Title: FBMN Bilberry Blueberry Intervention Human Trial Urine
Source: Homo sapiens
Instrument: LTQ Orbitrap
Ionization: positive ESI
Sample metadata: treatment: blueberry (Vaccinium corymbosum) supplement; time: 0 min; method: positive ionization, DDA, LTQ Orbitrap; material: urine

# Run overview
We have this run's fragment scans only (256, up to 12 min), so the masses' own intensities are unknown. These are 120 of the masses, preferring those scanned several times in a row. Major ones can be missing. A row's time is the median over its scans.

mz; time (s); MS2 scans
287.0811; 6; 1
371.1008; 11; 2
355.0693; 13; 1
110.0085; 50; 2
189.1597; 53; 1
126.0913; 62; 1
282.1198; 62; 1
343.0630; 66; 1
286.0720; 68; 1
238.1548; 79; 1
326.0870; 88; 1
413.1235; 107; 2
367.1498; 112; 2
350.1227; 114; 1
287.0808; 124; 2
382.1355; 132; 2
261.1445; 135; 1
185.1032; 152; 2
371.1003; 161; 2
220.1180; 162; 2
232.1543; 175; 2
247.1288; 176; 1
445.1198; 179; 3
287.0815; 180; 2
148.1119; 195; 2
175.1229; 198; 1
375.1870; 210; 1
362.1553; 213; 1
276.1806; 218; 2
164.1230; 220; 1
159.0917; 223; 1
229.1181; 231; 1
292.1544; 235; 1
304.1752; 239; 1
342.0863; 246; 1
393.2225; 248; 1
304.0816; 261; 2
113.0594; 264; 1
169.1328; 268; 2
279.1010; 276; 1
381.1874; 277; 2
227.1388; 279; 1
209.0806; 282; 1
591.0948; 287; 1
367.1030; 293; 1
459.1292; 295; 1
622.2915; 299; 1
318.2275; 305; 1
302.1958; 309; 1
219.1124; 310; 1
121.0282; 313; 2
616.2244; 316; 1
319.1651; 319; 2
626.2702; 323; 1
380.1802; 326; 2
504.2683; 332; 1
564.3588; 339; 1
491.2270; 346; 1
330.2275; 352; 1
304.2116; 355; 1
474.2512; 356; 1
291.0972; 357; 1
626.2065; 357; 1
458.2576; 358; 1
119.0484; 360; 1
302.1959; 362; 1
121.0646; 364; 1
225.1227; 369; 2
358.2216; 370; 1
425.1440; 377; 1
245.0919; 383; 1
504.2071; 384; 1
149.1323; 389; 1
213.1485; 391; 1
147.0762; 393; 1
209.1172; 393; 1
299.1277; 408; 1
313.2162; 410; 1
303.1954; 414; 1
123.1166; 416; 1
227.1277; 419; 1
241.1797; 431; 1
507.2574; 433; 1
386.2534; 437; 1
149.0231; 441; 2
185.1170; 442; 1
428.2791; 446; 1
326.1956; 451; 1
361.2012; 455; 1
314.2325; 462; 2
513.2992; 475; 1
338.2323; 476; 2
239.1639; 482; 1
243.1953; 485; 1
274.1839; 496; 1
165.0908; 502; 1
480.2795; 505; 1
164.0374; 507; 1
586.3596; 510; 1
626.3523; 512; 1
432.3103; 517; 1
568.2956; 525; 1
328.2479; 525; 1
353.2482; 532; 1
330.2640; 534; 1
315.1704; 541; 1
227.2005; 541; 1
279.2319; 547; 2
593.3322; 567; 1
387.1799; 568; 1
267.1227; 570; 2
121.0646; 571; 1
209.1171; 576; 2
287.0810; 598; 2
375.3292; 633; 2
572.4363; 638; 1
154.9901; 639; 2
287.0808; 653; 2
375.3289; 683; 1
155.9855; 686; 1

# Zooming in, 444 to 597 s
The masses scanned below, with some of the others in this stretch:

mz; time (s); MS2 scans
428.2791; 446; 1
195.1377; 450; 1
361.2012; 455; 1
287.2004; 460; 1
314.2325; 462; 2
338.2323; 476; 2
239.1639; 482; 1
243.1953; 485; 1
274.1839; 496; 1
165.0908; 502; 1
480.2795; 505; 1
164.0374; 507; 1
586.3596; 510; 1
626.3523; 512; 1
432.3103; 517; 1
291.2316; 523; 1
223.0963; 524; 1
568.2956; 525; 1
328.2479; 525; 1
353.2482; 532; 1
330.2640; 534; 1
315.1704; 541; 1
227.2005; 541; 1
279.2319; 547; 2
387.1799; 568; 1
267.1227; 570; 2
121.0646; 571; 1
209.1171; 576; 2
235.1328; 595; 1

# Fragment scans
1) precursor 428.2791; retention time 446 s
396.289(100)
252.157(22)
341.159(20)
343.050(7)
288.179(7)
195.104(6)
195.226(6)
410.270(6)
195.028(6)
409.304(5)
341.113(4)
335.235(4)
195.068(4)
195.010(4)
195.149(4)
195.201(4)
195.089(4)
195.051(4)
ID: Best ion formula, uncertain: C26H38NO4+.

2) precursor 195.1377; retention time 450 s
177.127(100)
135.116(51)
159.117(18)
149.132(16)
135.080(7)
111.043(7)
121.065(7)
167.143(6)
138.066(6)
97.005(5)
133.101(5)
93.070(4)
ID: Likely formula C12H18O2 ([M+H]+, ion C12H19O2+). This scan alone may not settle the call. (p = 0.78).
Peak formulas, by exact mass:
177.127 = C12H17O+ (H2O lost)
167.143 = C11H19O+ (CO lost)
159.117 = C12H15+ (2 H2O lost)
149.132 = C11H17+ (CH2O2 lost)
135.116 = C10H15+ (C2H4O2 lost)
135.080 = C9H11O+ (C3H8O lost)
133.101 = C10H13+ (C2H6O2 lost)
121.065 = C8H9O+ (C4H10O lost)
111.043 = C6H7O2+ (C6H12 lost)
93.070 = C7H9+

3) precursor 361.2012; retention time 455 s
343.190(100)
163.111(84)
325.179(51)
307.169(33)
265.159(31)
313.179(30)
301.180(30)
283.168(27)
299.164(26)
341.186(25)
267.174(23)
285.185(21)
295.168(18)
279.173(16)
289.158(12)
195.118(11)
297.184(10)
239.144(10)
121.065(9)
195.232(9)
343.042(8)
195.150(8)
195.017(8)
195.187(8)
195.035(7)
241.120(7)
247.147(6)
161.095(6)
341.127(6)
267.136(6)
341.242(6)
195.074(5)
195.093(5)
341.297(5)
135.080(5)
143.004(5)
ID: Likely formula C21H28O5 ([M+H]+, ion C21H29O5+). This scan alone may not settle the call. (p = 0.79).
Ranked candidates:
Cortisone, CC12CCC(=O)C=C1CCC1C2C(=O)CC2(C)C1CCC2(O)C(=O)CO as [M+H]+: 0.08
CC12C(=O)C=CCC1CCC1C2C(=O)CC2(C)C1CCC2(O)C(=O)CO as [M+H]+: 0.05
6-beta-Hydroxycortisol, CC12CCC(=O)C=C1C(O)CC1C2C(O)CC2(C)C1CCC2(O)C(=O)CO as [M+H-H2O]+: 0.04
CC12CCC(=O)C=C1C=CC1C2C(O)CC2(C)C1CCC2(O)C(=O)CO as [M+H]+: 0.04
CC12CCC(=O)CC1=CCC1C2C(=O)CC2(C)C1CCC2(O)C(=O)CO as [M+H]+: 0.03
none of these: 0.76
Peak formulas, by exact mass:
343.190 = C21H27O4+ (H2O lost)
325.179 = C21H25O3+ (2 H2O lost)
313.179 = C20H25O3+ (CH4O2 lost)
307.169 = C21H23O2+ (3 H2O lost)
301.180 = C19H25O3+ (C2H4O2 lost)
299.164 = C19H23O3+ (C2H6O2 lost)
297.184 = C20H25O2+ (CH2O2 + H2O lost)
295.168 = C20H23O2+
289.158 = C21H21O+
285.185 = C19H25O2+ (C2H4O3 lost)
283.168 = C19H23O2+ (C2H6O3 lost)
279.173 = C20H23O+
267.174 = C19H23O+ (C2H6O4 lost)
265.159 = C19H21O+
247.147 = C19H19+
163.111 = C11H15O+
161.095 = C11H13O+
135.080 = C9H11O+
121.065 = C8H9O+

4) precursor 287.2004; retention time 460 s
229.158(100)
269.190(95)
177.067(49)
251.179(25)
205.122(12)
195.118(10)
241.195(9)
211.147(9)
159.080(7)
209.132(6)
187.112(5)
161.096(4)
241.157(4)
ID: Likely formula C19H26O2 ([M+H]+, ion C19H27O2+). (p = 0.92).
Peak formulas, by exact mass:
269.190 = C19H25O+ (H2O lost)
251.179 = C19H23+ (2 H2O lost)
241.195 = C18H25+ (CH2O2 lost)
241.157 = C17H21O+ (C2H6O lost)
229.158 = C16H21O+ (C3H6O lost)
211.147 = C16H19+ (C3H8O2 lost)
209.132 = C16H17+
205.122 = C13H17O2+ (C6H10 lost)
187.112 = C13H15O+
161.096 = C11H13O+
159.080 = C11H11O+

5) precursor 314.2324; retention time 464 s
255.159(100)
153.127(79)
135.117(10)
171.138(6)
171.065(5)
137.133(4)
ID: Ion formula C17H32NO4+; adduct and structure open. (p = 1.00).
Peak formulas, by exact mass:
255.159 = C14H23O4+ (C3H9N lost)
171.138 = C10H19O2+
171.065 = C8H11O4+
153.127 = C10H17O+
137.133 = C10H17+
135.117 = C10H15+

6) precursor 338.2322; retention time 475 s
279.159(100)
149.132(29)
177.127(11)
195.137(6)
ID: Ion formula C19H32NO4+; adduct and structure open. (p = 1.00). Class: Fatty Acyls.
Peak formulas, by exact mass:
279.159 = C16H23O4+ (C3H9N lost)
195.137 = C12H19O2+
177.127 = C12H17O+
149.132 = C11H17+

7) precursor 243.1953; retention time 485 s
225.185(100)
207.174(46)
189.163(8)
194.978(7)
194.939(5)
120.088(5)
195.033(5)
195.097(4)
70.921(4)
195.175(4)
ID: Likely formula C14H26O3 ([M+H]+, ion C14H27O3+). (p = 0.96).
Ranked candidates for C14H26O3 [M+H]+:
13-keto myristic acid, CC(=O)CCCCCCCCCCCC(=O)O: 0.15
6-Ketomyristic acid, CCCCCCCCC(=O)CCCCC(=O)O: 0.09
none of these: 0.76
Peak formulas, by exact mass:
225.185 = C14H25O2+ (H2O lost)
207.174 = C14H23O+ (2 H2O lost)
195.175 = C13H23O+ (CH4O2 lost)
189.163 = C14H21+ (3 H2O lost)

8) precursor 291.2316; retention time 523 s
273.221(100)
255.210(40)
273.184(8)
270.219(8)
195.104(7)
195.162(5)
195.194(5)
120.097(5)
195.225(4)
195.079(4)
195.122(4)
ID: Likely formula C19H30O2 ([M+H]+, ion C19H31O2+). (p = 0.92).
Ranked candidates for C19H30O2 [M+H]+:
3-Hydroxyandrostan-16-one, CC12CCC3C(CCC4CC(O)CCC43C)C1CC(=O)C2: 0.14
CC12CC3CCC4CC(O)CCC4(C)C3CC1CCC2=O: 0.11
Androsterone, CC12CCC3C(CCC4CC(O)CCC43C)C1CCC2=O: 0.10
Dihydrotestosterone, CC12CCC3C(CCC4CC(=O)CCC43C)C1CCC2O: 0.09
CC12CCC(O)CC1CCC1C3CCCC(=O)C3CCC12: 0.04
none of these: 0.52
Peak formulas, by exact mass:
273.221 = C19H29O+ (H2O lost)
255.210 = C19H27+ (2 H2O lost)

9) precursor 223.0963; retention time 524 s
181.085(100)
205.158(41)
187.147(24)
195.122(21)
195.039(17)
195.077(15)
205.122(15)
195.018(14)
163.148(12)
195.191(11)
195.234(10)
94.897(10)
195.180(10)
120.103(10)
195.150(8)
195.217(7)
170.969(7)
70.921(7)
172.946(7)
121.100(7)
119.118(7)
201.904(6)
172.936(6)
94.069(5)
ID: Ion formula C12H15O4+; adduct and structure open. Some main peaks are unassigned, so the spectrum may be mixed.

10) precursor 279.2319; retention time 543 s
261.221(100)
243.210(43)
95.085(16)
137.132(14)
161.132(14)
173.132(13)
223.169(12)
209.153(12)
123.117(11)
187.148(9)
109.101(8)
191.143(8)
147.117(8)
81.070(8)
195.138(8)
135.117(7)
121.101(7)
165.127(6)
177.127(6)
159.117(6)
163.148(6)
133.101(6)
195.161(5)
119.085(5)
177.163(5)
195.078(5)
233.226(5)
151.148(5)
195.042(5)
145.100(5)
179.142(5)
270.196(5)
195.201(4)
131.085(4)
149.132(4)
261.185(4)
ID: Best ion formula, uncertain: C18H31O2+. (p = 0.80).
Peak formulas, by exact mass:
261.221 = C18H29O+ (H2O lost)
243.210 = C18H27+ (2 H2O lost)
233.226 = C17H29+ (CH2O2 lost)
223.169 = C14H23O2+ (C4H8 lost)
209.153 = C13H21O2+ (C5H10 lost)
195.138 = C12H19O2+ (C6H12 lost)
191.143 = C13H19O+ (C5H12O lost)
179.142 = C12H19O+
177.163 = C13H21+
177.127 = C12H17O+
165.127 = C11H17O+
163.148 = C12H19+
161.132 = C12H17+
151.148 = C11H19+
149.132 = C11H17+
147.117 = C11H15+
145.100 = C11H13+
137.132 = C10H17+
135.117 = C10H15+
133.101 = C10H13+
131.085 = C10H11+
123.117 = C9H15+
121.101 = C9H13+
119.085 = C9H11+
109.101 = C8H13+
95.085 = C7H11+
81.070 = C6H9+

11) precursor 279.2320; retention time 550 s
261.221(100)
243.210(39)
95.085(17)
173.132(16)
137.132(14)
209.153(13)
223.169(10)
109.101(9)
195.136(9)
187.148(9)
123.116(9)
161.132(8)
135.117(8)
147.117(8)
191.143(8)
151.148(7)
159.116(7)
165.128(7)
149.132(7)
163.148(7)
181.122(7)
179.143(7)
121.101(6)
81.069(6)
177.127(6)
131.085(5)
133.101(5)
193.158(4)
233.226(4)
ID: Best ion formula, uncertain: C18H31O2+. (p = 0.80).
Peak formulas, by exact mass:
261.221 = C18H29O+ (H2O lost)
243.210 = C18H27+ (2 H2O lost)
233.226 = C17H29+ (CH2O2 lost)
223.169 = C14H23O2+ (C4H8 lost)
209.153 = C13H21O2+ (C5H10 lost)
193.158 = C13H21O+ (C5H10O lost)
191.143 = C13H19O+ (C5H12O lost)
181.122 = C11H17O2+ (C7H14 lost)
179.143 = C12H19O+
177.127 = C12H17O+
165.128 = C11H17O+
163.148 = C12H19+
161.132 = C12H17+
151.148 = C11H19+
149.132 = C11H17+
147.117 = C11H15+
137.132 = C10H17+
135.117 = C10H15+
133.101 = C10H13+
131.085 = C10H11+
123.116 = C9H15+
121.101 = C9H13+
109.101 = C8H13+
95.085 = C7H11+
81.069 = C6H9+

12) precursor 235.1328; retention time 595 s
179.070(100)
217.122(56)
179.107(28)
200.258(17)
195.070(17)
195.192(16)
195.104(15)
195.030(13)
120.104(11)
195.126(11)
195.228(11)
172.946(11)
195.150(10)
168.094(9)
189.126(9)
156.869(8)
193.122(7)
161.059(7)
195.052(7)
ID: Ion formula C14H19O3+; adduct and structure open. (p = 0.98).
Peak formulas, by exact mass:
217.122 = C14H17O2+ (H2O lost)
193.122 = C12H17O2+ (C2H2O lost)
189.126 = C13H17O+ (CH2O2 lost)
179.107 = C11H15O2+ (C3H4O lost)
179.070 = C10H11O3+ (C4H8 lost)
161.059 = C10H9O2+ (C4H10O lost)

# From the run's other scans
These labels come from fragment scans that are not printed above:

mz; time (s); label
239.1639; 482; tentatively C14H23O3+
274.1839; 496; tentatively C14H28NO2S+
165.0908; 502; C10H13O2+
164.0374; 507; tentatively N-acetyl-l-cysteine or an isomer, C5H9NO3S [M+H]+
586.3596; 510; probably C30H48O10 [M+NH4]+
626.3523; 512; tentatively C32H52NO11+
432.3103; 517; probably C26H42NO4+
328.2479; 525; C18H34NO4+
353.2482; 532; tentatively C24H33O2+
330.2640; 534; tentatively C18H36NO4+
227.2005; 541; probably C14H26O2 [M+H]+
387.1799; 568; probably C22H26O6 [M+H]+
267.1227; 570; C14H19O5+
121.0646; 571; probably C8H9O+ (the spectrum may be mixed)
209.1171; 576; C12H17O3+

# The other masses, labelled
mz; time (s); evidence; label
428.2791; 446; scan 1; tentatively C26H38NO4+
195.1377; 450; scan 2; probably C12H18O2 [M+H]+
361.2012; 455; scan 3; probably C21H28O5 [M+H]+
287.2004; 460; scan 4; probably C19H26O2 [M+H]+
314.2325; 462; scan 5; C17H32NO4+
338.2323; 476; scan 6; C19H32NO4+
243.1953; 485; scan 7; probably C14H26O3 [M+H]+
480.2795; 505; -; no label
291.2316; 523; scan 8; probably C19H30O2 [M+H]+
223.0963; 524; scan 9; probably C12H15O4+ (the spectrum may be mixed)
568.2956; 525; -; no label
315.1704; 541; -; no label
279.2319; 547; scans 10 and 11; tentatively C18H31O2+
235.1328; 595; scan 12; C14H19O3+